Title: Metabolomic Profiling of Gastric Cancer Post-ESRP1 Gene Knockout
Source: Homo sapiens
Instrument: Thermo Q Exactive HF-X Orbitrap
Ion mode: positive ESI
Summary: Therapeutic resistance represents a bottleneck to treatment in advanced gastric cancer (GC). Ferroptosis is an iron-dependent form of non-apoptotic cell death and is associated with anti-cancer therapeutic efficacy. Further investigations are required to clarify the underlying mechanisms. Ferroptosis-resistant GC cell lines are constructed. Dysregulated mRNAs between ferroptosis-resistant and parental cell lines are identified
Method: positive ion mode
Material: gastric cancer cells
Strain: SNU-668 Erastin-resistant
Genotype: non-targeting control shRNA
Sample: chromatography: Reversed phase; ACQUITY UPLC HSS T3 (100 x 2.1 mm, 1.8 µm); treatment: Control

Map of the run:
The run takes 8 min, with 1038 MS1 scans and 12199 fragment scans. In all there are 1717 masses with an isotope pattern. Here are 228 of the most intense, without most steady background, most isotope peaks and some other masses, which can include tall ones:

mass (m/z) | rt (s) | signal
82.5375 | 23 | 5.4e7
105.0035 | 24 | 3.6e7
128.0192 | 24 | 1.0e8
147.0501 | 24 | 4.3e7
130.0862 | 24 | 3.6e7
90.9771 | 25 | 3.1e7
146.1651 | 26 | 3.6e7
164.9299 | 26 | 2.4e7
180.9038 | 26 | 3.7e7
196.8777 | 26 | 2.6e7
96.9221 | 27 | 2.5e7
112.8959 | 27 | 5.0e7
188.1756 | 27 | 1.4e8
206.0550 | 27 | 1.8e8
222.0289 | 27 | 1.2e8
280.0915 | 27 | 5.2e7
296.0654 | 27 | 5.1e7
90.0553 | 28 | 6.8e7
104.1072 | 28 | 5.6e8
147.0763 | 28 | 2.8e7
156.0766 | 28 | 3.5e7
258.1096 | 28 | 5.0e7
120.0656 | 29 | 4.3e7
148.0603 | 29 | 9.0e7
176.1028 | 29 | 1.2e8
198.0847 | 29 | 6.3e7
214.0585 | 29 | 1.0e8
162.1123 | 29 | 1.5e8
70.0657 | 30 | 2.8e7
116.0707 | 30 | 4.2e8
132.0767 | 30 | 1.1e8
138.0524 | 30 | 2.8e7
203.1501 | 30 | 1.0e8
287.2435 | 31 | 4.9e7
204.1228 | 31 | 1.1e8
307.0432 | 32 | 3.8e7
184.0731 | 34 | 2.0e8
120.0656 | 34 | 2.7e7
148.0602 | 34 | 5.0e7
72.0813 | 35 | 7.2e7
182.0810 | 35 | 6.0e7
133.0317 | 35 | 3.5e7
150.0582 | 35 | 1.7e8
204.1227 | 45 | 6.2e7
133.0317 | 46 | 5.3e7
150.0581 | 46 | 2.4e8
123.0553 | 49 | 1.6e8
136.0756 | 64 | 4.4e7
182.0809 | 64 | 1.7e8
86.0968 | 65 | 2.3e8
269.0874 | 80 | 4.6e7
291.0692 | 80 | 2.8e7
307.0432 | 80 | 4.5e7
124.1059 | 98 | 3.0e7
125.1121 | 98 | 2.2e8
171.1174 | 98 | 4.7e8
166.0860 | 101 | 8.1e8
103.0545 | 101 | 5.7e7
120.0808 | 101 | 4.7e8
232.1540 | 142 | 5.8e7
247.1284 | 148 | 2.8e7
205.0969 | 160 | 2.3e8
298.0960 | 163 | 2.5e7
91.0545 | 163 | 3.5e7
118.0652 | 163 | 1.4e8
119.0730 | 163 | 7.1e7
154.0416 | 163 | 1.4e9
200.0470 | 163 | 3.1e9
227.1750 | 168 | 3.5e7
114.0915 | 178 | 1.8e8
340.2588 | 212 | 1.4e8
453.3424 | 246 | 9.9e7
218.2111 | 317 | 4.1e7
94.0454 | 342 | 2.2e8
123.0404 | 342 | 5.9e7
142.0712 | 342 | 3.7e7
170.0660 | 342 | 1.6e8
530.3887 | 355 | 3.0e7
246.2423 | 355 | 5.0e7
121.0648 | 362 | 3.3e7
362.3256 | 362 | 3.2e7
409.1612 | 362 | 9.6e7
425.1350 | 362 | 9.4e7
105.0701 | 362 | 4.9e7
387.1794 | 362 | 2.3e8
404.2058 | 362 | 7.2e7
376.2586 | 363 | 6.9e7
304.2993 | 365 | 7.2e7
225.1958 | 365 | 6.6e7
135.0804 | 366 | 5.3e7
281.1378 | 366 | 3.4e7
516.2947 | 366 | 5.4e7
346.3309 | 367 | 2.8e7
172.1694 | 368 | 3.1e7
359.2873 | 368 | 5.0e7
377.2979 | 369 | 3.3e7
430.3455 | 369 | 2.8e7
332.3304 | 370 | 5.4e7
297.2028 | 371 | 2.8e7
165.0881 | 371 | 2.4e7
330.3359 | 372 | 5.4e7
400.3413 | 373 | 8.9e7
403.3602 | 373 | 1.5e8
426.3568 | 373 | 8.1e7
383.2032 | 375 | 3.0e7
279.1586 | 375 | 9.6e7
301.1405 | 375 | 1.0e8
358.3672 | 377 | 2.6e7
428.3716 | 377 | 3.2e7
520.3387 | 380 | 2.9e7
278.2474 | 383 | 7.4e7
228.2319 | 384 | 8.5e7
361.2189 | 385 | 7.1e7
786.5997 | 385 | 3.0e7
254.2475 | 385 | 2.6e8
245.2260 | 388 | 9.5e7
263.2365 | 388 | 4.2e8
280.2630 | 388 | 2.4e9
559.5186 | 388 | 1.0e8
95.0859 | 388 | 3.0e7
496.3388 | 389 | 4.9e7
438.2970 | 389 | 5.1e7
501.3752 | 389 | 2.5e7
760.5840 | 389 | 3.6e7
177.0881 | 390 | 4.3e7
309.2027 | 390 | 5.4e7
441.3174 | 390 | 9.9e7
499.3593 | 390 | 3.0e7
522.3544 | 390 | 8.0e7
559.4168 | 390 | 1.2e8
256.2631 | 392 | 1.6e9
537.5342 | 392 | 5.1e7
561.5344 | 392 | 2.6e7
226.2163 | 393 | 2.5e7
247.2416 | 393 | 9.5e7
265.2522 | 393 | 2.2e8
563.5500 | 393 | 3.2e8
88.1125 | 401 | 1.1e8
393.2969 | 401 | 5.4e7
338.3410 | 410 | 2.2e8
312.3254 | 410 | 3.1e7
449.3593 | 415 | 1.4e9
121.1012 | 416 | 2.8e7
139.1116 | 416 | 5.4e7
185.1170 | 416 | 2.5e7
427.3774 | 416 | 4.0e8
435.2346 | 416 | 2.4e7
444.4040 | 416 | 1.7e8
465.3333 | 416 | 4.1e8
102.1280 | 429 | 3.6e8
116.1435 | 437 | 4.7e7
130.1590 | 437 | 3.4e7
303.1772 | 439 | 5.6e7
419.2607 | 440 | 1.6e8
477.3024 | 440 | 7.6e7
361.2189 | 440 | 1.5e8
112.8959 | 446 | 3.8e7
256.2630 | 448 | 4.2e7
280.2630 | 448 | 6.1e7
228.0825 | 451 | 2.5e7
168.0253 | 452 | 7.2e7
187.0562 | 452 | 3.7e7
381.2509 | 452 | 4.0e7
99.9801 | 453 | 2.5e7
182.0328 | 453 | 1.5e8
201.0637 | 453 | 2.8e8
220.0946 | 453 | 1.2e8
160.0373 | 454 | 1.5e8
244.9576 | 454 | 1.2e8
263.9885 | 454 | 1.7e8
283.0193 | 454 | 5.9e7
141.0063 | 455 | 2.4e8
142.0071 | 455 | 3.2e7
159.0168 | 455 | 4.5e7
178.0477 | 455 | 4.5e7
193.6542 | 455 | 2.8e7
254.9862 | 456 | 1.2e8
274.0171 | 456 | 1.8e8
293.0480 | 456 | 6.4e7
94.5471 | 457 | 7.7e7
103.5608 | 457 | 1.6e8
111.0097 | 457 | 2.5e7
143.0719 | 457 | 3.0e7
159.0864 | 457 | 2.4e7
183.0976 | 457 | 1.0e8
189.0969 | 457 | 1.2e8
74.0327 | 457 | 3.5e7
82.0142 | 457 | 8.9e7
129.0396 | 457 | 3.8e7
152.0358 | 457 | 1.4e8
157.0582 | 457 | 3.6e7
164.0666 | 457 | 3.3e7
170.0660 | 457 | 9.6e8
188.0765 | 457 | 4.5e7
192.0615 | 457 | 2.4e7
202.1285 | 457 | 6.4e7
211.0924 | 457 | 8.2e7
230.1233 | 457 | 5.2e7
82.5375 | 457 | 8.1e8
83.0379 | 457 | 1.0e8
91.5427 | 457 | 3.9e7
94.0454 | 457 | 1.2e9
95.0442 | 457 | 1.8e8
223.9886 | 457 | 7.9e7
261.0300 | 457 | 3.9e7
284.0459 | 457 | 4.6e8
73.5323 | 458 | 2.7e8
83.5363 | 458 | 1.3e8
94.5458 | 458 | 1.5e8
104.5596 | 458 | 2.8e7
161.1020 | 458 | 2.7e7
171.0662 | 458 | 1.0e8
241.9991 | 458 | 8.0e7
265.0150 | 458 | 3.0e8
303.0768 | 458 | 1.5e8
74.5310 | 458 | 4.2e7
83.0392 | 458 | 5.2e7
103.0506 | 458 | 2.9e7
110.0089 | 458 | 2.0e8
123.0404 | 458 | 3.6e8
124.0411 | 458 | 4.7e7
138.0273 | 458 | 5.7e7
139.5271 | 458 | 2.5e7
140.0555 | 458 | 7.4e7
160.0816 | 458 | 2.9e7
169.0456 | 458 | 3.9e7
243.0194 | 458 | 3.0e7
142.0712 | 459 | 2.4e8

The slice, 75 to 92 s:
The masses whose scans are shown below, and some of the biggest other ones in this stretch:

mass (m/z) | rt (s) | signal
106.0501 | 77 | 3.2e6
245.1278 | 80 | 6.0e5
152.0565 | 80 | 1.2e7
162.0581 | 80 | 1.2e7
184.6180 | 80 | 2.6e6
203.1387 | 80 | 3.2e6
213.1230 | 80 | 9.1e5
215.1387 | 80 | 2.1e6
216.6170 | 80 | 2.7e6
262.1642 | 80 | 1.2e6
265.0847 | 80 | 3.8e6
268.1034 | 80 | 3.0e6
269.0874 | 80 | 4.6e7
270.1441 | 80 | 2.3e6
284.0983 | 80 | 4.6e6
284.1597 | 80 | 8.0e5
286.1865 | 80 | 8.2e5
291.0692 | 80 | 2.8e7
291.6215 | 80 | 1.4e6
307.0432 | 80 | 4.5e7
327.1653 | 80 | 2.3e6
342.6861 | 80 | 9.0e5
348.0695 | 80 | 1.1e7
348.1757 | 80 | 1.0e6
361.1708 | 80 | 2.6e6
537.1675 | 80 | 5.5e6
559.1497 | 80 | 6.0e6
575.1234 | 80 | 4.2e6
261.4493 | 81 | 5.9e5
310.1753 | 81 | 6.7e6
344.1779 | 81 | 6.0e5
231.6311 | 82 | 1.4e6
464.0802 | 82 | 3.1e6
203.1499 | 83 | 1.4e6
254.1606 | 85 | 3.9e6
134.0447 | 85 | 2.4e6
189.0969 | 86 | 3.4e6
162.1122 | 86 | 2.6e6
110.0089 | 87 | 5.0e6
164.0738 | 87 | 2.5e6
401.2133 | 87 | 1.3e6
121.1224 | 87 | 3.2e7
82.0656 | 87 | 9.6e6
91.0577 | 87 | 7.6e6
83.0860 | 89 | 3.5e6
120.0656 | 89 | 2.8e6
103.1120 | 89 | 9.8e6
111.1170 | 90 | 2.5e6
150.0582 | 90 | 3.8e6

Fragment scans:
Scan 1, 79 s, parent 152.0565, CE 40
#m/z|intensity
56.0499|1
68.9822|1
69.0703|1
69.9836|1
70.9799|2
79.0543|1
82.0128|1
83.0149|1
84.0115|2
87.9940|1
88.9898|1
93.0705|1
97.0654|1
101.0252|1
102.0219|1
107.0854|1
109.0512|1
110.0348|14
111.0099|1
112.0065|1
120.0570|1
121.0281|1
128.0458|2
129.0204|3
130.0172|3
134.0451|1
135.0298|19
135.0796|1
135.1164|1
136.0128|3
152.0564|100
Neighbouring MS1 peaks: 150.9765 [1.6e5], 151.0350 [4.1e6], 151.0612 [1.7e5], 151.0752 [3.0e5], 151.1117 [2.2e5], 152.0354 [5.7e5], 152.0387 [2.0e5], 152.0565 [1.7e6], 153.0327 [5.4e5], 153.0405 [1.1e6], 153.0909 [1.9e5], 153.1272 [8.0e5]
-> Composition C5H6N5O+; not identified further. Likely class: Imidazopyrimidines.

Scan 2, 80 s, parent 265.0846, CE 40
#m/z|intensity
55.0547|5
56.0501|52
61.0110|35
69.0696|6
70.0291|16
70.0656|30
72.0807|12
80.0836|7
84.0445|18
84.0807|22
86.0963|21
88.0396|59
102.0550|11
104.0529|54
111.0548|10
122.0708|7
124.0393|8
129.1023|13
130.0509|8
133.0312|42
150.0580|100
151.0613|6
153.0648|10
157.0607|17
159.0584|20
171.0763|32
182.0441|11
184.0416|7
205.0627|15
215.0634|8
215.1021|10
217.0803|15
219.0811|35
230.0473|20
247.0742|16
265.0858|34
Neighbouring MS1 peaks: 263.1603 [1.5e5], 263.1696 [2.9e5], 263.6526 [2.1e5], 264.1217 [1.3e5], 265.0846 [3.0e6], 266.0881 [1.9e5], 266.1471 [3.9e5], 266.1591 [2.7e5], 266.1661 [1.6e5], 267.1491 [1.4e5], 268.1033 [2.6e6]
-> Likely formula C9H16N2O5S ([M+H]+, ion C9H17N2O5S+). Likely class: Carboxylic acids and derivatives.
Candidates for C9H16N2O5S [M+H]+, with the chance of each: Asp-Met, CSCCC(NC(=O)C(N)CC(=O)O)C(=O)O, p=0.47 | other, p=0.53

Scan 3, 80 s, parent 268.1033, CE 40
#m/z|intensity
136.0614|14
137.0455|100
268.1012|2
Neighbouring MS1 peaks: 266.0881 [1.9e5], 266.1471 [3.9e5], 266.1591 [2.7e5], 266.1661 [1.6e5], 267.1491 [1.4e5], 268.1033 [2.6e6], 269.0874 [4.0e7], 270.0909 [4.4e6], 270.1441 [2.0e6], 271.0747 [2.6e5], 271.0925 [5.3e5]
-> Composition C10H14N5O4+; not identified further.

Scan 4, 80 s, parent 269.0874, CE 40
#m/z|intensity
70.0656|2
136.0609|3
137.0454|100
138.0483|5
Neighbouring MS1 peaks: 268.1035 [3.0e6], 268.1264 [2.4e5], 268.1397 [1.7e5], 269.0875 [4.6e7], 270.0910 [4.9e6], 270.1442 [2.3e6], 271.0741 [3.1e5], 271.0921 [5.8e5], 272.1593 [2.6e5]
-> Inosine, O=c1nc[nH]c2c1ncn2C1OC(CO)C(O)C1O; C10H12N4O5, [M+H]+. No standard was run. Likely class: Purine nucleosides.
Candidates for C10H12N4O5 [M+H]+, with the chance of each: Inosine, O=c1nc[nH]c2c1ncn2C1OC(CO)C(O)C1O, p=0.91 | other, p=0.09

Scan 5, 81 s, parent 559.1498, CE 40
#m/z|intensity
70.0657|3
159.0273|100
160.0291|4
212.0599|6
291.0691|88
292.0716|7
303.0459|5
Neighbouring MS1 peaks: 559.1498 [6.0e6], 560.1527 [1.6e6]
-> Appears at about the same time as scan 4, and the two masses fit one molecule, C10H12N4O5, as [M+H]+ there and [2M+Na]+ here. So this ion is probably C20H24N8NaO10+.

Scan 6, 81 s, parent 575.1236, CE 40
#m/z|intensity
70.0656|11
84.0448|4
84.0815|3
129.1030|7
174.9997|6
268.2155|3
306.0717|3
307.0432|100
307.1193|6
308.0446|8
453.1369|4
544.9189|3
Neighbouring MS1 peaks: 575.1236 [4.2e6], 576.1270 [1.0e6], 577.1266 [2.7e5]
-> Appears at about the same time as scan 4, and the two masses fit one molecule, C10H12N4O5, as [M+H]+ there and [2M+K]+ here. So this ion is probably C20H24KN8O10+.

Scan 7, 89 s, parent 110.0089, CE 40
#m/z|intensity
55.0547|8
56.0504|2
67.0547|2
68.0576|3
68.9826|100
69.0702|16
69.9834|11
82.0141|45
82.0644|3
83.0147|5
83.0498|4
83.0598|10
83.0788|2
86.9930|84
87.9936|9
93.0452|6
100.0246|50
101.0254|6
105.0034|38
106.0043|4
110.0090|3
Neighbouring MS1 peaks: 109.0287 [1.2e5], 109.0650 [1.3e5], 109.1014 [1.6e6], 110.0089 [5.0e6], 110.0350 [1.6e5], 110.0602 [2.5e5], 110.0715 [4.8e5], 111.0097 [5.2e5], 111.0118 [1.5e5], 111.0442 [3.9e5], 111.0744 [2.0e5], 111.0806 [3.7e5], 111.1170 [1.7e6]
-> Probably not a sample metabolite as such: magnesium adduct ion, MgC3H4NO2+.

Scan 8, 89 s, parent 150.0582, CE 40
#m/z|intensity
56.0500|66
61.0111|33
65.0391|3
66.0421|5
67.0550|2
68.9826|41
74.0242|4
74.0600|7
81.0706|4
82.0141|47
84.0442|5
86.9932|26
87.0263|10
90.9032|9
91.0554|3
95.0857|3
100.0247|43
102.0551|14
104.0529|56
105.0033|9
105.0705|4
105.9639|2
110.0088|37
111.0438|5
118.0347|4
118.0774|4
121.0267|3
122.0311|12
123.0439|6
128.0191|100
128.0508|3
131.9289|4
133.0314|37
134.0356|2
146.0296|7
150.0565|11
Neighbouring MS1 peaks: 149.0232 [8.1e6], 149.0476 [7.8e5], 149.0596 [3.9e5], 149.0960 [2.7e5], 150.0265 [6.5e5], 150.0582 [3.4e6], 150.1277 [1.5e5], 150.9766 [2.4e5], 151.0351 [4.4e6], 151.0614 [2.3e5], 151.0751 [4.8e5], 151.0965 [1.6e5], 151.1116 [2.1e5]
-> Losses from the precursor: NH3 to 133.0314, CH2O2 to 104.0529, CH4S to 102.0551. Composition C5H12NO2S+; not identified further. Some main peaks are unassigned, so the spectrum may be mixed.

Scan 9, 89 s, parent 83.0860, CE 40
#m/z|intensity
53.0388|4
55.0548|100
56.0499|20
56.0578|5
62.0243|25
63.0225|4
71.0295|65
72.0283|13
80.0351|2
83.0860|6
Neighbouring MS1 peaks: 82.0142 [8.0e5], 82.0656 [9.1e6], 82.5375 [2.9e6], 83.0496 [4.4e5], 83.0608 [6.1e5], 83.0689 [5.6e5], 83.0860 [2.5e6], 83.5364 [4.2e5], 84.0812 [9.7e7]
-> Losses from the precursor: C2H4 to 55.0548. Small ions: 55.0548 C4H7+. No formula scored well. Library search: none. The spectrum may be mixed.

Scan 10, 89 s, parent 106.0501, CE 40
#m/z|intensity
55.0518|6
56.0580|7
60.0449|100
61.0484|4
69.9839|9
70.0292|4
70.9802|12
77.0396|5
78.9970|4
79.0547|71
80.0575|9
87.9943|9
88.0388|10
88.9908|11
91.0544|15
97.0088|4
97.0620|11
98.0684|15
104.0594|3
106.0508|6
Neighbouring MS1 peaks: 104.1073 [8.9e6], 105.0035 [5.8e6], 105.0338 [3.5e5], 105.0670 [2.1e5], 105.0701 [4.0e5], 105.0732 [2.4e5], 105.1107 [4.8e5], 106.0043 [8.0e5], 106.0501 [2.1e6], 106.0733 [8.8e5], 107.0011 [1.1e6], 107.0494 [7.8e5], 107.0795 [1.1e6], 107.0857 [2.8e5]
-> Losses from the precursor: CH2O2 to 60.0449. Likely SERINE, NC(CO)C(=O)O (C3H7NO3, [M+H]+).

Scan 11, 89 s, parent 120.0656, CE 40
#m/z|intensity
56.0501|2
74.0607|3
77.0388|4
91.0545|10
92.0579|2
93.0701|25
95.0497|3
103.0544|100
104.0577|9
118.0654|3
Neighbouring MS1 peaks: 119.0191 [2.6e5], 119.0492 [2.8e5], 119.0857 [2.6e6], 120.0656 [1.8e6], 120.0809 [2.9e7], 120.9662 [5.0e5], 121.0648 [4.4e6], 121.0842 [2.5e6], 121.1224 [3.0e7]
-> Composition C4H10NO3+; not identified further. The spectrum may be mixed.

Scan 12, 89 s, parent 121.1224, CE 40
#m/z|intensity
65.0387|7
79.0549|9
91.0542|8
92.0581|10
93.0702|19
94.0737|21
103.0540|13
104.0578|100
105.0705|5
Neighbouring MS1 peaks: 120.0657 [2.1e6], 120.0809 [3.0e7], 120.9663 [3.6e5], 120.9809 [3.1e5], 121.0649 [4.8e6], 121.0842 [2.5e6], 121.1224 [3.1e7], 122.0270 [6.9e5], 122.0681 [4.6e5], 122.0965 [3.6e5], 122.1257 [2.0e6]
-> No formula scored well. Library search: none.

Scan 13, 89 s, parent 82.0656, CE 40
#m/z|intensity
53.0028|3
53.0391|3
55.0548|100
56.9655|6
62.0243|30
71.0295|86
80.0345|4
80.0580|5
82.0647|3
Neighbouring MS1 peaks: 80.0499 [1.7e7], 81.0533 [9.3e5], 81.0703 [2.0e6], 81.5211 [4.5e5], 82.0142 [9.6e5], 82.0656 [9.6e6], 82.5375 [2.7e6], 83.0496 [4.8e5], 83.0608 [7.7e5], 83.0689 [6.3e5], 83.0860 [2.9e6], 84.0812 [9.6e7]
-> Losses from the precursor: HCN to 55.0548. Small ions: 55.0548 C4H7+. No formula scored well. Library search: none.

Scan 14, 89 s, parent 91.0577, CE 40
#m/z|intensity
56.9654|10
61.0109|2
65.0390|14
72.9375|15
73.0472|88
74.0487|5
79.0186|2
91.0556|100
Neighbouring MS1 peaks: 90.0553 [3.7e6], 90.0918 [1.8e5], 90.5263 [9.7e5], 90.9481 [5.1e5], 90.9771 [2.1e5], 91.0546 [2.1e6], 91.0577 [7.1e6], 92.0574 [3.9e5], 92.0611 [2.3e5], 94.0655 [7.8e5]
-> Reads as siloxane background ion.

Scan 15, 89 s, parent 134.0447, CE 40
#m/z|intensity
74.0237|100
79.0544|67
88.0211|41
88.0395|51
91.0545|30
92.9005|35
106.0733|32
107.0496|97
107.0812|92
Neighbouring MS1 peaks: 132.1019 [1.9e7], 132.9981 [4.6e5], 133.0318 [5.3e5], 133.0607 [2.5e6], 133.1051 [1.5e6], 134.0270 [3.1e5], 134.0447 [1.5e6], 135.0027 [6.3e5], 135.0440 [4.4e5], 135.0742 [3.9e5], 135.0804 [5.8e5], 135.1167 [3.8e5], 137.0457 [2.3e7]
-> Losses from the precursor: CH2O2 to 88.0395, C2H4O2 to 74.0237. Likely Aspartic acid, NC(CC(=O)O)C(=O)O (C4H7NO4, [M+H]+). Some main peaks are unassigned, so the spectrum may be mixed.

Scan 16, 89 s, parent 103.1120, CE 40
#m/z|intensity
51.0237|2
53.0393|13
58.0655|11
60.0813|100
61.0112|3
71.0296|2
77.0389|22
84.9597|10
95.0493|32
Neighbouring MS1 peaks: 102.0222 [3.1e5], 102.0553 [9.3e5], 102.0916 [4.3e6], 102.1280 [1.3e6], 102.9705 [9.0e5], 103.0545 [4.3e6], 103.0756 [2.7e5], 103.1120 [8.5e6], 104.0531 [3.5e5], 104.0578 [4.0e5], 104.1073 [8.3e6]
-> Best ion formula, uncertain: C6H15O+. Another ion of the same compound would help confirm this. Some main peaks are unassigned, so the spectrum may be mixed.

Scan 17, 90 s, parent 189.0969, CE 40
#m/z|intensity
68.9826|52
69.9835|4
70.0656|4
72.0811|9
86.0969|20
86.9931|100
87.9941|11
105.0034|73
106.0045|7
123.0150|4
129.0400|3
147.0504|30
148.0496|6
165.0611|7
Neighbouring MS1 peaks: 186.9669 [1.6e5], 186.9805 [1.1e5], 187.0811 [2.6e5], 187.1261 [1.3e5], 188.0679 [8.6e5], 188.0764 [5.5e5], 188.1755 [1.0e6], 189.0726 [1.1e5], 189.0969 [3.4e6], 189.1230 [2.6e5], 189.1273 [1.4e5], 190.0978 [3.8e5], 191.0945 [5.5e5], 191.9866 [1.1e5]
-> Losses from the precursor: C3H6 to 147.0504. No formula scored well. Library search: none.

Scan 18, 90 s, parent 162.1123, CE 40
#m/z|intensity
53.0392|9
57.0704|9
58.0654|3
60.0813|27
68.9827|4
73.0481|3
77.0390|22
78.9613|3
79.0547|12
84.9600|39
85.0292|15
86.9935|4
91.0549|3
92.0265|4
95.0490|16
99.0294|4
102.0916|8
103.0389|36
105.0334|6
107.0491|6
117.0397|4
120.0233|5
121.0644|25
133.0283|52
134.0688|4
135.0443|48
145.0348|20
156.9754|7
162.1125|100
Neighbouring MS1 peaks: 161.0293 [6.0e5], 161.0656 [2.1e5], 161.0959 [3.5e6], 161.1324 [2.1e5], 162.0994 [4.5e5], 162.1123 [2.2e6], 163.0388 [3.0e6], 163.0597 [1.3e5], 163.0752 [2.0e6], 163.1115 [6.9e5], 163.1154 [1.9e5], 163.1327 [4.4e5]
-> Losses from the precursor: C3H9N to 103.0389, C2H4O2 to 102.0916. Composition C7H16NO3+; not identified further.

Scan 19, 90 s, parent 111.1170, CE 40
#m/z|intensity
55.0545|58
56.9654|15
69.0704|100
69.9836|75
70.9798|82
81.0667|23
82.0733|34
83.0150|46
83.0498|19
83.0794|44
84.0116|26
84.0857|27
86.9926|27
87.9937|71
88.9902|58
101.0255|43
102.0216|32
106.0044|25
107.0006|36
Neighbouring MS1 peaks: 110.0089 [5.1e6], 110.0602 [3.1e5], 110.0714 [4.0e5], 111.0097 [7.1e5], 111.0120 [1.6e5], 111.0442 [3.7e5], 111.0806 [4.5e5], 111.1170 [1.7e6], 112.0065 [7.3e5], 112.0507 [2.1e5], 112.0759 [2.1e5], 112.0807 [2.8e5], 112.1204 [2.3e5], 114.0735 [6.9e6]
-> Losses from the precursor: C3H6 to 69.0704, C4H8 to 55.0545. Composition C8H15+; not identified further. May be an in-source fragment. Some main peaks are unassigned, so the spectrum may be mixed. The spectrum may be mixed.

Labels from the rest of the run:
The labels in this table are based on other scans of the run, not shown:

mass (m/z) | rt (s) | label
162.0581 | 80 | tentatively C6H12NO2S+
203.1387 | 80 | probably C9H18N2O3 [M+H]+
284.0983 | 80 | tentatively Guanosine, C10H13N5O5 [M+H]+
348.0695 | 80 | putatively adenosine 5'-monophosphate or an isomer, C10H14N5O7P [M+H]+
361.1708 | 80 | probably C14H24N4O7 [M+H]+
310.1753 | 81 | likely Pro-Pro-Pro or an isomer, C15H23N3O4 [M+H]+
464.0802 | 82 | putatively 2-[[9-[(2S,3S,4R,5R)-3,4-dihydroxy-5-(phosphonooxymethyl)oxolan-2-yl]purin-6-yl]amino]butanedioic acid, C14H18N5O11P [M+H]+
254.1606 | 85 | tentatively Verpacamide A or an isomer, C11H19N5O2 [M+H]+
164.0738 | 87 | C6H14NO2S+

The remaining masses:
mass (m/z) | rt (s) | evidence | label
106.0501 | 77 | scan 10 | likely SERINE, C3H7NO3 [M+H]+
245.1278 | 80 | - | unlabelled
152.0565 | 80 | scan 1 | C5H6N5O+
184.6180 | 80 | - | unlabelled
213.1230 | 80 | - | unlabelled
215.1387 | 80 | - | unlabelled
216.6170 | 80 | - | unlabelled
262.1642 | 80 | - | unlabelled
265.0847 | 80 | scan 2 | probably C9H16N2O5S [M+H]+
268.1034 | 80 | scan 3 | C10H14N5O4+
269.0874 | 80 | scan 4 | Inosine, C10H12N4O5 [M+H]+
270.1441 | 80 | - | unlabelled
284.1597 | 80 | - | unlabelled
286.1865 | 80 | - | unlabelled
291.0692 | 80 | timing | probably [M+Na]+ of the molecule that gives 269.0874 (Inosine)
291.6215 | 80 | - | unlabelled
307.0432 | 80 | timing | probably [M+K]+ of the molecule that gives 269.0874 (Inosine)
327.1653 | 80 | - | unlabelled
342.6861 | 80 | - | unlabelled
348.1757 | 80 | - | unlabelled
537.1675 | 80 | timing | probably [2M+H]+ of the molecule that gives 269.0874 (Inosine)
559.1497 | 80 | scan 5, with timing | probably [2M+Na]+ of the molecule that gives 269.0874 (Inosine)
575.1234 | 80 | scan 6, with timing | probably [2M+K]+ of the molecule that gives 269.0874 (Inosine)
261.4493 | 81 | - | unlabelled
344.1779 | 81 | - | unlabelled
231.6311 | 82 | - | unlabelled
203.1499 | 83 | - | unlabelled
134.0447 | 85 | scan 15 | likely Aspartic acid, C4H7NO4 [M+H]+ (the spectrum may be mixed)
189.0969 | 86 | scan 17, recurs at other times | unlabelled (perhaps background, or a peak's tail)
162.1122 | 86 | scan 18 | probably C7H16NO3+
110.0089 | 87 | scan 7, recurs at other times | probably a magnesium adduct ion (perhaps background, or a peak's tail)
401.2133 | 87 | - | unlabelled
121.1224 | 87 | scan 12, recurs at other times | unlabelled (perhaps background, or a peak's tail)
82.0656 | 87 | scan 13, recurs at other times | unlabelled (perhaps background, or a peak's tail)
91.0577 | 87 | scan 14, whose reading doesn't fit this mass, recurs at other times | unlabelled (perhaps background, or a peak's tail)
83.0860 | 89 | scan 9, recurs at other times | unlabelled (perhaps background, or a peak's tail)
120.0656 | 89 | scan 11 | probably C4H10NO3+ (the spectrum may be mixed)
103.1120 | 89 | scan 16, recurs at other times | tentatively C6H15O+ (the spectrum may be mixed) (perhaps background, or a peak's tail)
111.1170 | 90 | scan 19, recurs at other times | probably C8H15+ (the spectrum may be mixed) (perhaps background, or a peak's tail)
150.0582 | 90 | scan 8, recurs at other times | probably C5H12NO2S+ (the spectrum may be mixed) (perhaps background, or a peak's tail)

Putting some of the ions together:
- At 80 s, 6 masses probably come from one molecule, Inosine (C10H12N4O5): 269.0874 [M+H]+, 291.0692 [M+Na]+, 307.0432 [M+K]+, 537.1675 [2M+H]+, 559.1497 [2M+Na]+ and 575.1234 [2M+K]+.